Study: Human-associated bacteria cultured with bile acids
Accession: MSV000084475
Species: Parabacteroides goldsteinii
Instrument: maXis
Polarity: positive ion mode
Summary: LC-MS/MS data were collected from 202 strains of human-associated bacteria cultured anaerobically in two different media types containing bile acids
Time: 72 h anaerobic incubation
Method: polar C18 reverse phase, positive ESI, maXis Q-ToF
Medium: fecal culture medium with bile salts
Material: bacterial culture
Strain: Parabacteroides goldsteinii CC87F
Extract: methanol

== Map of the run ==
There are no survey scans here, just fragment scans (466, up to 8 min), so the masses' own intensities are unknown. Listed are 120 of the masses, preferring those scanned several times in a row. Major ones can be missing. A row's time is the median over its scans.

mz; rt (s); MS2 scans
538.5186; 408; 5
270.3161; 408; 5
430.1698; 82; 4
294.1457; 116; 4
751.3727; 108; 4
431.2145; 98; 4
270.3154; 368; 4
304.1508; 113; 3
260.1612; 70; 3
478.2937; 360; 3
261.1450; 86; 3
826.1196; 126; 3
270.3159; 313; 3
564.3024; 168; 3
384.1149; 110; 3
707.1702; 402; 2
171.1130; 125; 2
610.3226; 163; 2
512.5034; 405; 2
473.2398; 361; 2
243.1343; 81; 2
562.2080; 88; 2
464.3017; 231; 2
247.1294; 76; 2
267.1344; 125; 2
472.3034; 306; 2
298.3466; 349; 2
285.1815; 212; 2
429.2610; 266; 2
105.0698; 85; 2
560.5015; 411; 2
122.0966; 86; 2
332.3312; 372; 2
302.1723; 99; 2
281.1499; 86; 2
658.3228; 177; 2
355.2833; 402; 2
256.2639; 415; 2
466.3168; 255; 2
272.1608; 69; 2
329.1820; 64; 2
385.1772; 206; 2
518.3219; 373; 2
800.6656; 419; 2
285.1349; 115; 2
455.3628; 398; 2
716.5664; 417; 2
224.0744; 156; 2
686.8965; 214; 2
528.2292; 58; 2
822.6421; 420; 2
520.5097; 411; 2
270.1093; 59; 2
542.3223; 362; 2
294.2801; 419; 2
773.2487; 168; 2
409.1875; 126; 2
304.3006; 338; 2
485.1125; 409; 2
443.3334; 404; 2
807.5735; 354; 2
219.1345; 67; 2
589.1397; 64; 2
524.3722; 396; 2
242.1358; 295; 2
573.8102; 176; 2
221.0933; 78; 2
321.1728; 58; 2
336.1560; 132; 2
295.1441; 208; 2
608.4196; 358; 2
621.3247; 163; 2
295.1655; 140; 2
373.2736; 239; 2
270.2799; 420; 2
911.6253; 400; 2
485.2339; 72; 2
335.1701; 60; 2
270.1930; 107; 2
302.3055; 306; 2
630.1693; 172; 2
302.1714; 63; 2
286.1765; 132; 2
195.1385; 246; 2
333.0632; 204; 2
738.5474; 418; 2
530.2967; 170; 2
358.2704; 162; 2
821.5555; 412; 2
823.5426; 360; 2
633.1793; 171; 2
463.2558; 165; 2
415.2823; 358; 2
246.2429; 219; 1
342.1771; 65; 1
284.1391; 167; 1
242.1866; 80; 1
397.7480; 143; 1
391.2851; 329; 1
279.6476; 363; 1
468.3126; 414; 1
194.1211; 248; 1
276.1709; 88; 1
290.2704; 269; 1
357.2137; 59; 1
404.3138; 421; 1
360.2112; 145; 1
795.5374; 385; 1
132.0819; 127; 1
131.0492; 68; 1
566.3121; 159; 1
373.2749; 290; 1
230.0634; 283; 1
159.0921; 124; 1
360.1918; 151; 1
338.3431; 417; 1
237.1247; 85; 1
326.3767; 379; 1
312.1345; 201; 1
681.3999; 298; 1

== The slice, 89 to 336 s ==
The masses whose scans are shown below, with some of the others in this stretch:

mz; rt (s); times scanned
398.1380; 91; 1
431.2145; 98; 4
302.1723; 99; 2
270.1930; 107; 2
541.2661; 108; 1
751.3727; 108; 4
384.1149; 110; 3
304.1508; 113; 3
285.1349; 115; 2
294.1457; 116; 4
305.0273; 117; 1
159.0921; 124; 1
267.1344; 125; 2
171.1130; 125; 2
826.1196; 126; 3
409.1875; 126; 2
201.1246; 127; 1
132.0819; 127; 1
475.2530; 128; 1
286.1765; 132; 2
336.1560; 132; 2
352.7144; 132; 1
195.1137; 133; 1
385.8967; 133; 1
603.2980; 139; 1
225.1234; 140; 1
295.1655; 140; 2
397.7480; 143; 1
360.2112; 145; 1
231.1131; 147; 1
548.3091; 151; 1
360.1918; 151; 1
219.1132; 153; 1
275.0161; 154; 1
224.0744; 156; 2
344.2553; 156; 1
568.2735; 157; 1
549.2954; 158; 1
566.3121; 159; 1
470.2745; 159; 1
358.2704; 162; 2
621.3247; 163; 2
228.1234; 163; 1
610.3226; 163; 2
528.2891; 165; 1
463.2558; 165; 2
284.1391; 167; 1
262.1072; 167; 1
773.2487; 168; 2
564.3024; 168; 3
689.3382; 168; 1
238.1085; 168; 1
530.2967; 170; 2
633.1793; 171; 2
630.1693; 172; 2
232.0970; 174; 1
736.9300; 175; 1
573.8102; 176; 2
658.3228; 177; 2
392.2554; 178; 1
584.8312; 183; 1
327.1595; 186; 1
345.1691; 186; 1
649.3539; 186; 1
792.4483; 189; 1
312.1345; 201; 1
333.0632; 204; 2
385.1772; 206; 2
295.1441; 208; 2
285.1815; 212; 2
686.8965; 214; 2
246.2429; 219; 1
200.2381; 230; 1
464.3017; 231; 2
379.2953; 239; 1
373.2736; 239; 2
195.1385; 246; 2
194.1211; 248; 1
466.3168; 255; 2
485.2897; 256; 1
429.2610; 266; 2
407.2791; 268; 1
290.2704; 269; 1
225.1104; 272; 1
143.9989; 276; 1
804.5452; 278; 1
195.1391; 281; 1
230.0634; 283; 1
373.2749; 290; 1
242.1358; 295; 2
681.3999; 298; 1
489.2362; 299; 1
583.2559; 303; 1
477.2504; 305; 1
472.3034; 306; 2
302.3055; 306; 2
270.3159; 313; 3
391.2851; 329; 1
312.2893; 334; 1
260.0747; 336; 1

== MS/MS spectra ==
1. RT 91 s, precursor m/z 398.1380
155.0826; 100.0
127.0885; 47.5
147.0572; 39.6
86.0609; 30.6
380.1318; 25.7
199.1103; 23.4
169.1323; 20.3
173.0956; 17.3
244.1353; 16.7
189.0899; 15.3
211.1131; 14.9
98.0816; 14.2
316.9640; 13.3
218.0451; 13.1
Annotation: Tentative composition C17H24N3O6S+. Estimated probability 0.57.
Ranked candidates for C17H23N3O6S [M+H]+:
CCN1CCN(CSC2=C(C(=O)O)N3C(=O)C(C(C)O)C3C2C)C(=O)C1=O (0.39)
CCN1CCN(CSC2=C(C(=O)O)N3C(=O)C(CCO)C3C2C)C(=O)C1=O (0.05)
other (0.56)

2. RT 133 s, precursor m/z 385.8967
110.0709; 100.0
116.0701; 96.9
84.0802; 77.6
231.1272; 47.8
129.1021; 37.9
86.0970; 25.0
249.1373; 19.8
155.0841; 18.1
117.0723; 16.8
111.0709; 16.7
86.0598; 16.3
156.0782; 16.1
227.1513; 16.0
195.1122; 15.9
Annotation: Small ions: 116.0701 C5H10NO2+, 110.0709 C5H8N3+, 86.0970 C5H12N+, 86.0598 C4H8NO+, 84.0802 C5H10N+. No confident formula. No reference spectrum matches.

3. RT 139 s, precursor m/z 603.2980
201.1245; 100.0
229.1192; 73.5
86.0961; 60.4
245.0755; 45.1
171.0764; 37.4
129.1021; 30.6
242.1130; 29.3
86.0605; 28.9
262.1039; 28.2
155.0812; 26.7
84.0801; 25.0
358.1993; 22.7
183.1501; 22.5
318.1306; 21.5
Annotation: Tentative composition C25H43N6O11+. The call may need more than this one scan. Estimated probability 0.57.

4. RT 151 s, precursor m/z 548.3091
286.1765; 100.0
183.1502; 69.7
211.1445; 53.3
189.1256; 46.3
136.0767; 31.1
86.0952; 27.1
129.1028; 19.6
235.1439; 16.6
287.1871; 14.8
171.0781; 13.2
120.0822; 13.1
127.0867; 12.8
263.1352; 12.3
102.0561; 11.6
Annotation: Tentative composition C27H42N5O7+. Estimated probability 0.68.
Ranked candidates for C27H41N5O7 [M+H]+:
CC(C)CC(NC(=O)C1CCCN1C(=O)C(NC(=O)C(N)Cc1ccc(O)cc1)C(C)C)C(=O)NCC(=O)O (in silico) (0.06)
CCC(C)C(NC(=O)CNC(=O)C1CCCN1C(=O)C(Cc1ccc(O)cc1)NC(=O)C(N)C(C)C)C(=O)O (in silico) (0.04)
other (0.90)

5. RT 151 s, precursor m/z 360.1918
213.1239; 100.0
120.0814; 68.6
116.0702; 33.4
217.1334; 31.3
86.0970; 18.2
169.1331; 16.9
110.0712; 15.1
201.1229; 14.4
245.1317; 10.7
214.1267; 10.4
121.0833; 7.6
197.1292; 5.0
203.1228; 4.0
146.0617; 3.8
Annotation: [M+H]+ of C19H25N3O4; probably Phe-Pro-Pro, NC(Cc1ccccc1)C(=O)N1CCCC1C(=O)N1CCCC1C(=O)O or a near isomer. Estimated probability 0.73.

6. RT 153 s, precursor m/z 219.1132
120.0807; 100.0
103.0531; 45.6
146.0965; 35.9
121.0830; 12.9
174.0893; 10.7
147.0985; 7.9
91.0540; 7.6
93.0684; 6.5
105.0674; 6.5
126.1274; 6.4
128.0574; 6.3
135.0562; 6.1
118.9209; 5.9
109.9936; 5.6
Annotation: C12H15N2O2+; most likely C12H14N2O2 as [M+H]+. No structure assigned. Estimated probability 0.89.

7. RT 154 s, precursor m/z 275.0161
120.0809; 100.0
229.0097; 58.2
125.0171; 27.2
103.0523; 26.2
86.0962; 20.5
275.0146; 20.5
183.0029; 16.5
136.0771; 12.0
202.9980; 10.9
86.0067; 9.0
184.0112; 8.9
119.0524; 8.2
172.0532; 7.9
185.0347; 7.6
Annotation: Precursor loses CH2O2 to 229.0097. C9H11N2O4S2+; most likely C9H10N2O4S2 as [M+H]+. No structure assigned. A better scan would help confirm this. Estimated probability 0.71.
Ranked candidates for C9H10N2O4S2 [M+H]+:
Cc1cc(SCC(=O)O)nc(SCC(=O)O)n1 (0.34)
other (0.66)

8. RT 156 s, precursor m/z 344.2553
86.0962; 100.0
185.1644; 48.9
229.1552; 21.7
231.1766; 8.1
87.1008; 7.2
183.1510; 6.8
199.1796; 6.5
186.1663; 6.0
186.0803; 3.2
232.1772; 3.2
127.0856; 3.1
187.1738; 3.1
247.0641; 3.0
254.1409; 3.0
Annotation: [M+H]+ of C17H33N3O4; a weak lead is Leu-Val-Ile, CCC(C)C(NC(=O)C(NC(=O)C(N)CC(C)C)C(C)C)C(=O)O or something close to it. Estimated probability 0.51.

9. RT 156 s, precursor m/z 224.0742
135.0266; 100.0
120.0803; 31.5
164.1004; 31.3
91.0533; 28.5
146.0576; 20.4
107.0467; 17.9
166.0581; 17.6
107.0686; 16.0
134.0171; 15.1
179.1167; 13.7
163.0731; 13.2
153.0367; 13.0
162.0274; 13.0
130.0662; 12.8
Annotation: Tentative composition C11H14NO2S+. Much of the strong signal is not assigned to this ion.

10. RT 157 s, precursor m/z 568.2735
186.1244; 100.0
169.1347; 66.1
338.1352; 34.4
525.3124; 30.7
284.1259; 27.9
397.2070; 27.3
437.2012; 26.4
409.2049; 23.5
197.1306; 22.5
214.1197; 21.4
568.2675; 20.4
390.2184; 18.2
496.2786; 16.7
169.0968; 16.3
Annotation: Tentative composition C24H38N7O9+. The call may need more than this one scan. Estimated probability 0.52.

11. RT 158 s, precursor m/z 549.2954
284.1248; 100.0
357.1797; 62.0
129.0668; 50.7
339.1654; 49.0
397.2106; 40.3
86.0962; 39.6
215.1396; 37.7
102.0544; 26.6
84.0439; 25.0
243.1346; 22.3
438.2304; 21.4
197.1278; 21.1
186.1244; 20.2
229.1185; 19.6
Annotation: Small ions: 102.0544 C4H8NO2+, 86.0962 C5H12N+, 84.0439 C4H6NO+. No confident formula. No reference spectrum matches.

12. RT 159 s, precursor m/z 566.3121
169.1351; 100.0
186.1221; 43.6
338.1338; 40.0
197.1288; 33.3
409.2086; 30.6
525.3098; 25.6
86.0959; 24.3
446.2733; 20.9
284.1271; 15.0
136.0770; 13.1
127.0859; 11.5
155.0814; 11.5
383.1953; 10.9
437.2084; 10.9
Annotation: Small ions: 86.0959 C5H12N+. No confident formula. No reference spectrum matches.

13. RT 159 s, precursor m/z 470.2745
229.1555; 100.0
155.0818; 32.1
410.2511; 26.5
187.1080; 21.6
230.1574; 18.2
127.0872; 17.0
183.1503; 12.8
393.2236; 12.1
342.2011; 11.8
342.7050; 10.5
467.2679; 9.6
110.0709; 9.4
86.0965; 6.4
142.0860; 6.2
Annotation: Precursor loses C2H4O2 to 410.2511. Tentative composition C24H40NO8+. A better scan would help confirm this. Much of the strong signal is not assigned to this ion.

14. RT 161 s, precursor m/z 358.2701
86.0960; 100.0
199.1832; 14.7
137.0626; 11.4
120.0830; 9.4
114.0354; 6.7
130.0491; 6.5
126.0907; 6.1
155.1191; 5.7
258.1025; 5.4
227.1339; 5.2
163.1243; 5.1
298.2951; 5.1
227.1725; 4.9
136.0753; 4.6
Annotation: C18H36N3O4+; most likely C18H35N3O4 as [M+H]+. No structure assigned. Estimated probability 0.77.
Ranked candidates for C18H35N3O4 [M+H]+:
Leu-leu-leu, CC(C)CC(N)C(=O)NC(CC(C)C)C(=O)NC(CC(C)C)C(=O)O (0.22)
Ile-Ile-Ile, CCC(C)C(N)C(=O)NC(C(=O)NC(C(=O)O)C(C)CC)C(C)CC (0.13)
Leu-Ile-Leu, CCC(C)C(NC(=O)C(N)CC(C)C)C(=O)NC(CC(C)C)C(=O)O (0.11)
Leu-Leu-Ile, CCC(C)C(NC(=O)C(CC(C)C)NC(=O)C(N)CC(C)C)C(=O)O (0.04)
Leu-Ile-Ile, CCC(C)C(NC(=O)C(NC(=O)C(N)CC(C)C)C(C)CC)C(=O)O (0.04)
other (0.46)

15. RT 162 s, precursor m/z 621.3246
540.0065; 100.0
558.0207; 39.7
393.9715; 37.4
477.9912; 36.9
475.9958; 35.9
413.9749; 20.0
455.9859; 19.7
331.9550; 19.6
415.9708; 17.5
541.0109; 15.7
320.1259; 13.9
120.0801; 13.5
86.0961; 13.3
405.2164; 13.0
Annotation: C29H45N6O9+; most likely C29H44N6O9 as [M+H]+. No structure assigned. Much of the strong signal is not assigned to this ion.

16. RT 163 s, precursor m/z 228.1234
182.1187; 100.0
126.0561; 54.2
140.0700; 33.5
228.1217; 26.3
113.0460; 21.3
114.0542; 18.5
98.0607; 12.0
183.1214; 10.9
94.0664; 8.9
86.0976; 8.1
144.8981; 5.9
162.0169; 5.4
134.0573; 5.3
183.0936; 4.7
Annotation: Precursor loses CH2O2 to 182.1187. C11H18NO4+; most likely C11H17NO4 as [M+H]+. No structure assigned. Estimated probability 0.79.

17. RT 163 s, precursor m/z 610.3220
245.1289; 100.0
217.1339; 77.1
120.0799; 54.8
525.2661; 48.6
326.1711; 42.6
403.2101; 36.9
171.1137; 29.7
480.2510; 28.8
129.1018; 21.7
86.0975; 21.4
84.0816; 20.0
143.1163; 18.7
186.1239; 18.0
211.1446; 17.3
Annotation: Small ions: 86.0975 C5H12N+, 84.0816 C5H10N+. No confident formula. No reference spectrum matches.

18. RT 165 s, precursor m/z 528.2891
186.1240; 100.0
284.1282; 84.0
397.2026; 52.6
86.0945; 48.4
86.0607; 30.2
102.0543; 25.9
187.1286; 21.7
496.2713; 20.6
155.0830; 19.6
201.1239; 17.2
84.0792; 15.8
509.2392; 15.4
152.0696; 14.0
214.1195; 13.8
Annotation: Small ions: 102.0543 C4H8NO2+, 86.0607 C4H8NO+. No confident formula. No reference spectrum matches.

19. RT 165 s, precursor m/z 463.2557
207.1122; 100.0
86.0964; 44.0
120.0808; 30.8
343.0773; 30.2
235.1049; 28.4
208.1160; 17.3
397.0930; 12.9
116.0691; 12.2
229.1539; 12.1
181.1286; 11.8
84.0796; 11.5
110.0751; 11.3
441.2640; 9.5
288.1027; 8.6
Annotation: Tentative composition C23H35N4O6+. Estimated probability 0.61.

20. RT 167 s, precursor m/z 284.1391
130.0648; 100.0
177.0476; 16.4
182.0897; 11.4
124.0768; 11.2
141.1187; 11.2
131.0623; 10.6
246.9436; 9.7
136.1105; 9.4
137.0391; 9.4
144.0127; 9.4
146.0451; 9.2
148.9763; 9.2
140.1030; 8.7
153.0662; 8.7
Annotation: C16H18N3O2+; most likely C16H17N3O2 as [M+H]+. No structure assigned. Estimated probability 0.84.
Ranked candidates for C16H17N3O2 [M+H]+:
cyclo(L-Trp-L-Pro), O=C1NC(Cc2c[nH]c3ccccc23)C(=O)N2CCCC12 (0.28)
other (0.72)

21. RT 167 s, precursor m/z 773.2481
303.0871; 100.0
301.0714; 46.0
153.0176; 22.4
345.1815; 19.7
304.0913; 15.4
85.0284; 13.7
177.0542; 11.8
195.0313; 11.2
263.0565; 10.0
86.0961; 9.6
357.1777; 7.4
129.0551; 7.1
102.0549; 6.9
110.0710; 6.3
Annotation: [M+H]+ of C34H44O20; a weak lead is COc1ccc(C2CC(=O)c3c(O)cc(OC4OC(COC5OC(C)C(O)C(O)C5O)C(O)C(O)C4OC4OC(CO)C(O)C(O)C4O)cc3O2)cc1O or something close to it. Estimated probability 0.52.

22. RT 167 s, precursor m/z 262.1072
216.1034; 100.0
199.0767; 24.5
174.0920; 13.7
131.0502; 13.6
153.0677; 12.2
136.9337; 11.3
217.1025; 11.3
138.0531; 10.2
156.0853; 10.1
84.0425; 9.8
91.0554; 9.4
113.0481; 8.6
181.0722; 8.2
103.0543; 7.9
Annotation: C14H16NO4+; most likely C14H15NO4 as [M+H]+. No structure assigned. Estimated probability 0.78.

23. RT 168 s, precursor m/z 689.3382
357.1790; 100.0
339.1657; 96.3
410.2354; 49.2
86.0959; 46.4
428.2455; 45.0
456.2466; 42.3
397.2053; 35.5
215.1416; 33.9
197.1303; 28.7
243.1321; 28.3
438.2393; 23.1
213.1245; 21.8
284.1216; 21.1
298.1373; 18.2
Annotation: Small ions: 86.0959 C5H12N+. No confident formula. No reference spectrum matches.

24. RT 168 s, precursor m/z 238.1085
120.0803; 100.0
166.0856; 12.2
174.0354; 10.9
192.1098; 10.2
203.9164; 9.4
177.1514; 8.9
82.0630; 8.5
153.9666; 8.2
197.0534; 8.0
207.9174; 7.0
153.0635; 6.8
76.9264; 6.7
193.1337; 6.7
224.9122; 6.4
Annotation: C12H16NO4+; most likely C12H15NO4 as [M+H]+. No structure assigned. Estimated probability 0.80. Class: Carboxylic acids and derivatives.

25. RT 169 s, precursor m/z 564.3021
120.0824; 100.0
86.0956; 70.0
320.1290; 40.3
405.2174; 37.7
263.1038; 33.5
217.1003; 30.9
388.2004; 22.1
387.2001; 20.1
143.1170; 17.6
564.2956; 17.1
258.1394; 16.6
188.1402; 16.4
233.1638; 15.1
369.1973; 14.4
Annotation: Tentative composition C27H42N5O8+. Estimated probability 0.57.
Ranked candidates for C27H41N5O8 [M+H]+:
CCC(C)C(NC(=O)C(Cc1ccccc1)NC(=O)C(CC(C)C)NC(=O)CN)C(=O)NC(CC(=O)O)C(=O)O (0.08)
CC(C)CC(NC(=O)C(C)NC(=O)OC(C)(C)C)C(=O)NC(CC(=O)O)C(=O)NC(Cc1ccccc1)C(N)=O (0.04)
other (0.88)

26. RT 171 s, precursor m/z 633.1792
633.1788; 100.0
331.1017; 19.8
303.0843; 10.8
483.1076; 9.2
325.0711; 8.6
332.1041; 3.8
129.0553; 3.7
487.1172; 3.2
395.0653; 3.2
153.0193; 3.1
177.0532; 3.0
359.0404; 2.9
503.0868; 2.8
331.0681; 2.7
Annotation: [M+Na]+ of C28H34O15; probably Hesperidin, COc1ccc(C2CC(=O)c3c(O)cc(OC4OC(COC5OC(C)C(O)C(O)C5O)C(O)C(O)C4O)cc3O2)cc1O or a near isomer. Estimated probability 0.87.
Ranked candidates for C28H34O15 [M+Na]+:
Hesperidin, COc1ccc(C2CC(=O)c3c(O)cc(OC4OC(COC5OC(C)C(O)C(O)C5O)C(O)C(O)C4O)cc3O2)cc1O (0.30)
Neohesperidin, COc1ccc(C2CC(=O)c3c(O)cc(OC4OC(CO)C(O)C(O)C4OC4OC(C)C(O)C(O)C4O)cc3O2)cc1O (0.10)
COc1cc(C2CC(=O)c3c(O)cc(OC4OC(CO)C(O)C(O)C4OC4OC(C)C(O)C(O)C4O)cc3O2)ccc1O (0.04)
other (0.56)

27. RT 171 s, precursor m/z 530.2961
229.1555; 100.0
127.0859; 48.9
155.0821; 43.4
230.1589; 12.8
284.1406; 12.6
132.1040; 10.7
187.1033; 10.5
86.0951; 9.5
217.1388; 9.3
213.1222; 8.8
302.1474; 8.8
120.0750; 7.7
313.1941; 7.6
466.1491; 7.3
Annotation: Tentative composition C27H40N5O6+. A better scan would help confirm this. Estimated probability 0.84.
Ranked candidates for C27H39N5O6 [M+H]+:
CCC(C)C(NC(=O)C1CCCN1C(=O)C(Cc1ccccc1)NC(=O)C1CCCN1C(=O)CN)C(=O)O (0.06)
CC(C)CC(NC(=O)C1CCCN1C(=O)C(Cc1ccccc1)NC(=O)C1CCCN1C(=O)CN)C(=O)O (0.05)
other (0.89)

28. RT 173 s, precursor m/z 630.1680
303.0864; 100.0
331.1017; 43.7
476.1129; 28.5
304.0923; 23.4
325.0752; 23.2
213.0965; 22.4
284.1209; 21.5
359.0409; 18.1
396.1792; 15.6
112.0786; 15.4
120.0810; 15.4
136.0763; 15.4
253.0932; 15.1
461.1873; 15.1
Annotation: Tentative composition C26H32NO17+. Estimated probability 0.55.

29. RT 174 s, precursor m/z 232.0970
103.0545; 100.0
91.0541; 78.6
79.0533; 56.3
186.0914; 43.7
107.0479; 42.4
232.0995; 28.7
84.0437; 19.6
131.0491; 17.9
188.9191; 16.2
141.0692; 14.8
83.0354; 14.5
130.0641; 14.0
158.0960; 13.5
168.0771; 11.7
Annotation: Precursor loses CH2O2 to 186.0914, C2H2O3 to 158.0960, C5H7NO3 to 103.0545. C13H14NO3+; most likely C13H13NO3 as [M+H]+. No structure assigned. Estimated probability 0.82.
Ranked candidates for C13H13NO3 [M+H]+:
O=C(O)C(Cc1ccccc1)N1CC=CC1=O (in silico) (0.09)
2-(furan-2-ylamino)-3-phenylpropanoic acid, O=C(O)C(Cc1ccccc1)Nc1ccco1 (0.07)
O=C(O)C(Cc1ccccc1)n1ccc(O)c1 (in silico) (0.04)
other (0.80)

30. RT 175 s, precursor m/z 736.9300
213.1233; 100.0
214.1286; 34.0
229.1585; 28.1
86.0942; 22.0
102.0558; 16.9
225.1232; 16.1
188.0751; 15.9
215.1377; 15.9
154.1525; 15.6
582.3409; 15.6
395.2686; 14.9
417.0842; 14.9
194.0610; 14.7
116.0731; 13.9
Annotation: Small ions: 102.0558 C4H8NO2+. No confident formula. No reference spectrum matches.

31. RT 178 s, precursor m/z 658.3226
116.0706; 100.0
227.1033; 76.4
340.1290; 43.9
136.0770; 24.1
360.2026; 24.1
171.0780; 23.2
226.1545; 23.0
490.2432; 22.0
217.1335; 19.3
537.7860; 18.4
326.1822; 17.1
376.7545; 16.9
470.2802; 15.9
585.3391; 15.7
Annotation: Small ions: 116.0706 C5H10NO2+. No confident formula. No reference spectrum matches.

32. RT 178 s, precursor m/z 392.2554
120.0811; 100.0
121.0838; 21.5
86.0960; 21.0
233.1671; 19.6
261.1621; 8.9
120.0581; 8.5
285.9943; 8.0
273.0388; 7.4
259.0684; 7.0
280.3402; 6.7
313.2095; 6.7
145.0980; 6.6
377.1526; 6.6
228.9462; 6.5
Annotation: C21H34N3O4+; most likely C21H33N3O4 as [M+H]+. No structure assigned. Estimated probability 0.79.
Ranked candidates for C21H33N3O4 [M+H]+:
Phe-Ile-Leu, CCC(C)C(NC(=O)C(N)Cc1ccccc1)C(=O)NC(CC(C)C)C(=O)O (0.10)
Leu-Phe-Leu, CC(C)CC(N)C(=O)NC(Cc1ccccc1)C(=O)NC(CC(C)C)C(=O)O (0.10)
Phe-Leu-Leu, CC(C)CC(NC(=O)C(CC(C)C)NC(=O)C(N)Cc1ccccc1)C(=O)O (0.09)
Ile-Phe-Leu, CCC(C)C(N)C(=O)NC(Cc1ccccc1)C(=O)NC(CC(C)C)C(=O)O (0.09)
Phe-Ile-Ile, CCC(C)C(NC(=O)C(NC(=O)C(N)Cc1ccccc1)C(C)CC)C(=O)O (0.06)
other (0.56)

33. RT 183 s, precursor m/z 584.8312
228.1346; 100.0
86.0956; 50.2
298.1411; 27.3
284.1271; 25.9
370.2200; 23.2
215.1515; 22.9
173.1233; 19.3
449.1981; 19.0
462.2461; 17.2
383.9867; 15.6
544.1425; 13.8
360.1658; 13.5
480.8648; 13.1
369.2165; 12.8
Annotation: Small ions: 86.0956 C5H12N+. No confident formula. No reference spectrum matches.

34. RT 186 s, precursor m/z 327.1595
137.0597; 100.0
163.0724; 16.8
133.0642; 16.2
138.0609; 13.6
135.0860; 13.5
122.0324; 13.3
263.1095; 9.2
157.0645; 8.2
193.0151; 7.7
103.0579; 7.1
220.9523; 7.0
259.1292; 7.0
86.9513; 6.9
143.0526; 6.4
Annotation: Ion formula C20H23O4+; adduct and structure open. Estimated probability 1.00.
Ranked candidates for C20H26O6 [M+H-2H2O]+:
Secoisolariciresinol, COc1cc(CC(CO)C(CO)Cc2ccc(O)c(OC)c2)ccc1O (0.26)
other (0.74)

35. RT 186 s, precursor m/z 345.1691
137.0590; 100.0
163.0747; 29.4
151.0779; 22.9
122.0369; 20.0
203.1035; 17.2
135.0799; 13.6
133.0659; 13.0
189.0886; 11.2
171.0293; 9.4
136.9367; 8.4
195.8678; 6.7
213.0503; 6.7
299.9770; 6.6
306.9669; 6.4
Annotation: C20H25O5+; most likely C20H24O5 as [M+H]+. No structure assigned. Estimated probability 0.72.
Ranked candidates:
3,4-Divanillyltetrahydrofuran, COc1cc(CC2COCC2Cc2ccc(O)c(OC)c2)ccc1O as [M+H]+ (0.08)
Secoisolariciresinol, COc1cc(CC(CO)C(CO)Cc2ccc(O)c(OC)c2)ccc1O as [M+H-H2O]+ (0.07)
other (0.85)

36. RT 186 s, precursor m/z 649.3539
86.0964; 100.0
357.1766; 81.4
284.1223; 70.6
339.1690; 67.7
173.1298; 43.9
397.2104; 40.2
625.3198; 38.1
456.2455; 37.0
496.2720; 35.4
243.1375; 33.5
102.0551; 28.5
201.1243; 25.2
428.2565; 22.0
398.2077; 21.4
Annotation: Tentative composition C31H49N6O9+. The call may need more than this one scan. Estimated probability 0.55.

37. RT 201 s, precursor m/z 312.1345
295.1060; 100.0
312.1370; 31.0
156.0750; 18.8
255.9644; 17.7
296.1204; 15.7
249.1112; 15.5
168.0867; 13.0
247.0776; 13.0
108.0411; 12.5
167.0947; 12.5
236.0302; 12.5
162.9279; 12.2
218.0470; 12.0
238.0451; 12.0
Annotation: C17H18N3O3+; most likely C17H17N3O3 as [M+H]+. No structure assigned.

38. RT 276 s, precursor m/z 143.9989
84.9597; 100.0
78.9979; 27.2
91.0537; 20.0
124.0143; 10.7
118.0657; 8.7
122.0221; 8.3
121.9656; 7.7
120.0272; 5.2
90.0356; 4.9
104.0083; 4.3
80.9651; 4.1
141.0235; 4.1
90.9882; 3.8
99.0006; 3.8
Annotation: No confident formula. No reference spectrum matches.

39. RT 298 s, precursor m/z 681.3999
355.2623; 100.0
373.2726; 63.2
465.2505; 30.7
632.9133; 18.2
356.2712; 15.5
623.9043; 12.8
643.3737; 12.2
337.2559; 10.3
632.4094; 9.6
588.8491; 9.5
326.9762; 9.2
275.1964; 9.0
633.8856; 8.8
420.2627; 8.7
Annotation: Tentative composition C36H58NO11+. What was isolated is the M+1 isotope of that ion. Estimated probability 0.60.

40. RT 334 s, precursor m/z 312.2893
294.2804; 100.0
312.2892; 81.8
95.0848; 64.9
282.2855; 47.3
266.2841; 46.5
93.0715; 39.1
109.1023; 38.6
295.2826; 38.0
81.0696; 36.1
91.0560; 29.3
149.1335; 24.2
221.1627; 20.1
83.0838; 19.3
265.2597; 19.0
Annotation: Precursor loses CH2O2 to 266.2841. Ion formula C19H38NO2+; adduct and structure open. Much of the strong signal is not assigned to this ion.

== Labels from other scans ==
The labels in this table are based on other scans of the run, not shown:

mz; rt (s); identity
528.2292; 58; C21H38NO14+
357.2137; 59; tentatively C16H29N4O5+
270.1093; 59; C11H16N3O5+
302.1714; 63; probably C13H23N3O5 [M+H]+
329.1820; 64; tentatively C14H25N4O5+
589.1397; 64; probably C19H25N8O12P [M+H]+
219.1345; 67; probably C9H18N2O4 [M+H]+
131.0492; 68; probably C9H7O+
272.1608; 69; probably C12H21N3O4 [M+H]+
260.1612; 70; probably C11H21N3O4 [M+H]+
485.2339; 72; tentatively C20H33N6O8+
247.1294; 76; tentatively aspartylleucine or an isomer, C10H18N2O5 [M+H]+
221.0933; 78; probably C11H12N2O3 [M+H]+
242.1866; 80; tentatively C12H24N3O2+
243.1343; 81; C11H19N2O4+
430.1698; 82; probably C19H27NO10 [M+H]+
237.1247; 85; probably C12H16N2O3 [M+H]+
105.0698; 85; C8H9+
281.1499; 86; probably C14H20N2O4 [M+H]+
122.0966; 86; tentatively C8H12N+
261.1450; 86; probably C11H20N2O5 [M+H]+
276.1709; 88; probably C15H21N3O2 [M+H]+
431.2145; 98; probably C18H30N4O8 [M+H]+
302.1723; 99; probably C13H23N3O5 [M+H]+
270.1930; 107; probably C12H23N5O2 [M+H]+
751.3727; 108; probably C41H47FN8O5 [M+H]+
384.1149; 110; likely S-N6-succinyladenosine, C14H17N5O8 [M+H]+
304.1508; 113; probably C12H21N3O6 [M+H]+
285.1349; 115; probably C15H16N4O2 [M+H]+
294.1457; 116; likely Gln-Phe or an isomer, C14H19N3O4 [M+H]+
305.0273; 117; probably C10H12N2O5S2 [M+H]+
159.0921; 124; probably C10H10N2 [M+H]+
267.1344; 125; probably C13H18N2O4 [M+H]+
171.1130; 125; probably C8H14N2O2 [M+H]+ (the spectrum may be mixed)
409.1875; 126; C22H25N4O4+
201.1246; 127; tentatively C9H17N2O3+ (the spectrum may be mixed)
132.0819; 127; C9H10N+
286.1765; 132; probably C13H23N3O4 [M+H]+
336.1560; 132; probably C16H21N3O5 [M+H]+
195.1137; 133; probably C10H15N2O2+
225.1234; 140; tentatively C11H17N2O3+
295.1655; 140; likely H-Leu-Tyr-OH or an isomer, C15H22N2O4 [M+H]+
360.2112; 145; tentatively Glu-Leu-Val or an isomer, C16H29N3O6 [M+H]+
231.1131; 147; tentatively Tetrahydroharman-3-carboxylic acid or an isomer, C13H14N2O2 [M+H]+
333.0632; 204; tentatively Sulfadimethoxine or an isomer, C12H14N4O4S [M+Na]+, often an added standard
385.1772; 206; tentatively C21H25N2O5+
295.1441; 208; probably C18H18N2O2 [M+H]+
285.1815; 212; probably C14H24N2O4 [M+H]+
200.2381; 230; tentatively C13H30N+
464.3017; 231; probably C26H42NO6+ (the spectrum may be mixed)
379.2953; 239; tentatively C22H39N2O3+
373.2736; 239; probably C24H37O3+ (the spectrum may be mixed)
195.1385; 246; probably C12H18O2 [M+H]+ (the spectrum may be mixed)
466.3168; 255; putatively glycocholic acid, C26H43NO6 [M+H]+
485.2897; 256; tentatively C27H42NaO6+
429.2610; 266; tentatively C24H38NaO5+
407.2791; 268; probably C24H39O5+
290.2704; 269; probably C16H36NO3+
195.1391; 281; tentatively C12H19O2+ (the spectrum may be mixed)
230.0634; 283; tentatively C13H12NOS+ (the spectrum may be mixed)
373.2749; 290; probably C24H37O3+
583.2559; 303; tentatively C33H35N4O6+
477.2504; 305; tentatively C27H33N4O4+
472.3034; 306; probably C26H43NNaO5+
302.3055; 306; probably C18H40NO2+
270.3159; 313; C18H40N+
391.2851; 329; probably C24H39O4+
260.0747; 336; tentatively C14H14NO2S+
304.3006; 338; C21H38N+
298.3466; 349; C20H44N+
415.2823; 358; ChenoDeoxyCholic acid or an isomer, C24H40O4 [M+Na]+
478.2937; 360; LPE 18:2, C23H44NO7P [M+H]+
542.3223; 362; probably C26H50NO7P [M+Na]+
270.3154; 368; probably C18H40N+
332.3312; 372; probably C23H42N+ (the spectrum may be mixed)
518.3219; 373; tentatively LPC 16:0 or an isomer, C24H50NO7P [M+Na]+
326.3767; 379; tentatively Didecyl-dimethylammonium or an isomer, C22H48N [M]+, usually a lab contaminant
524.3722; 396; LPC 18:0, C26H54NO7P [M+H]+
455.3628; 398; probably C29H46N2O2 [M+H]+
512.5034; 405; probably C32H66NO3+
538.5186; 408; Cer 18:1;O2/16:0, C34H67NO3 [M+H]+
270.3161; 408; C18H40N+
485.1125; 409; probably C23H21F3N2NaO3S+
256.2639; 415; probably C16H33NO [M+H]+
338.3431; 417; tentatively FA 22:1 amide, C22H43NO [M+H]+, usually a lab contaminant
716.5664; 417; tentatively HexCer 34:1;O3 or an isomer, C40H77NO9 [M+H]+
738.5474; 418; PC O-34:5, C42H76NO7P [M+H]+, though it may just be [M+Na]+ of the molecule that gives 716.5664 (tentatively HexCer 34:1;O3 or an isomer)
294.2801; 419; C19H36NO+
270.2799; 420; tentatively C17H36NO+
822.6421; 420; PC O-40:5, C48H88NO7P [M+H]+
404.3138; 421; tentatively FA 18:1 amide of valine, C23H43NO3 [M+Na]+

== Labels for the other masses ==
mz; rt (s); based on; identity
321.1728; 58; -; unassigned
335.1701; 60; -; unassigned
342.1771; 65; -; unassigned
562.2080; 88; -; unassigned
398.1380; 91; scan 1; tentatively C17H24N3O6S+
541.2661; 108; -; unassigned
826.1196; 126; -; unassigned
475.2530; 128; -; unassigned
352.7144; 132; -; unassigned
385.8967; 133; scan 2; unassigned
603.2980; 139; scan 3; tentatively C25H43N6O11+
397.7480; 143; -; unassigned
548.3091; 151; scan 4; tentatively C27H42N5O7+
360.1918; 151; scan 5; likely Phe-Pro-Pro or an isomer, C19H25N3O4 [M+H]+
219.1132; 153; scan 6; probably C12H14N2O2 [M+H]+
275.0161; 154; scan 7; probably C9H10N2O4S2 [M+H]+
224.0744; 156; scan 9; tentatively C11H14NO2S+ (the spectrum may be mixed)
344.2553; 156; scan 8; tentatively Leu-Val-Ile or an isomer, C17H33N3O4 [M+H]+
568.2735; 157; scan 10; tentatively C24H38N7O9+
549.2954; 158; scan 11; unassigned
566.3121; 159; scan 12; unassigned
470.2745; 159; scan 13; tentatively C24H40NO8+ (the spectrum may be mixed)
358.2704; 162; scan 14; probably C18H35N3O4 [M+H]+
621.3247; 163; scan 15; probably C29H44N6O9 [M+H]+ (the spectrum may be mixed)
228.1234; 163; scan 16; probably C11H17NO4 [M+H]+
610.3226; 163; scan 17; unassigned
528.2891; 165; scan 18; unassigned
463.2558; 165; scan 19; tentatively C23H35N4O6+
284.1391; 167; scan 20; probably C16H17N3O2 [M+H]+
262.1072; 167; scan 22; probably C14H15NO4 [M+H]+
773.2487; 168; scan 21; tentatively COc1ccc(C2CC(=O)c3c(O)cc(OC4OC(COC5OC(C)C(O)C(O)C5O)C(O)C(O)C4OC4OC(CO)C(O)C(O)C4O)cc3O2)cc1O or an isomer, C34H44O20 [M+H]+
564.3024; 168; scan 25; tentatively C27H42N5O8+
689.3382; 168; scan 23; unassigned
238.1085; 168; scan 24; probably C12H15NO4 [M+H]+
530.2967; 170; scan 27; tentatively C27H40N5O6+
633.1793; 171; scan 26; likely Hesperidin or an isomer, C28H34O15 [M+Na]+
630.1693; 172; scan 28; tentatively C26H32NO17+
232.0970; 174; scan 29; probably C13H13NO3 [M+H]+
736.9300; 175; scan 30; unassigned
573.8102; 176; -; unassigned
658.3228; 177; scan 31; unassigned
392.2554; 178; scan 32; probably C21H33N3O4 [M+H]+
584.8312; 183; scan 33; unassigned
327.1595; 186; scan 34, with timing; probably [M+H-H2O]+ of the molecule that gives 345.1691 (C20H24O5)
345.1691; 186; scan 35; probably C20H24O5 [M+H]+
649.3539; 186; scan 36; tentatively C31H49N6O9+
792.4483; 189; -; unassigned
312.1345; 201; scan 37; probably C17H17N3O3 [M+H]+
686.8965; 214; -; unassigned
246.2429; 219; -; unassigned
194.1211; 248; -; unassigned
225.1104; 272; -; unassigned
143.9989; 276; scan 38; unassigned
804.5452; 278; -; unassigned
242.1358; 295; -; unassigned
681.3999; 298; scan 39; perhaps an isotope peak of C36H58NO11+
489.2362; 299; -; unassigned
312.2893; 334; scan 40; probably C19H38NO2+ (the spectrum may be mixed)
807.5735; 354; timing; probably [2M+Na]+ of the molecule that gives 415.2823 (ChenoDeoxyCholic acid or an isomer)
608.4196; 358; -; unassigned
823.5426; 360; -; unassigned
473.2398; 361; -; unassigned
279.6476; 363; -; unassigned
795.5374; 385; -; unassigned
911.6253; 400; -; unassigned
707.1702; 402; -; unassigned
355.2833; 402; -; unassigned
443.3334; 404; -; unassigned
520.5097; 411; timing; probably [M+H-H2O]+ of the molecule that gives 538.5186 (Cer 18:1;O2/16:0)
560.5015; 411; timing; probably [M+Na]+ of the molecule that gives 538.5186 (Cer 18:1;O2/16:0)
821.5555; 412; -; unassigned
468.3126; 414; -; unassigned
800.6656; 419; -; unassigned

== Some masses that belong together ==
- At 186 s, 2 masses probably come from one molecule, C20H24O5: 345.1691 [M+H]+ and 327.1595 [M+H-H2O]+.
- At 358 s, 2 masses probably come from one molecule, ChenoDeoxyCholic acid or an isomer (C24H40O4): 415.2823 [M+Na]+ and 807.5735 [2M+Na]+.
- At 408 s, 3 masses probably come from one molecule, Cer 18:1;O2/16:0 (C34H67NO3): 538.5186 [M+H]+, 560.5015 [M+Na]+ and 520.5097 [M+H-H2O]+.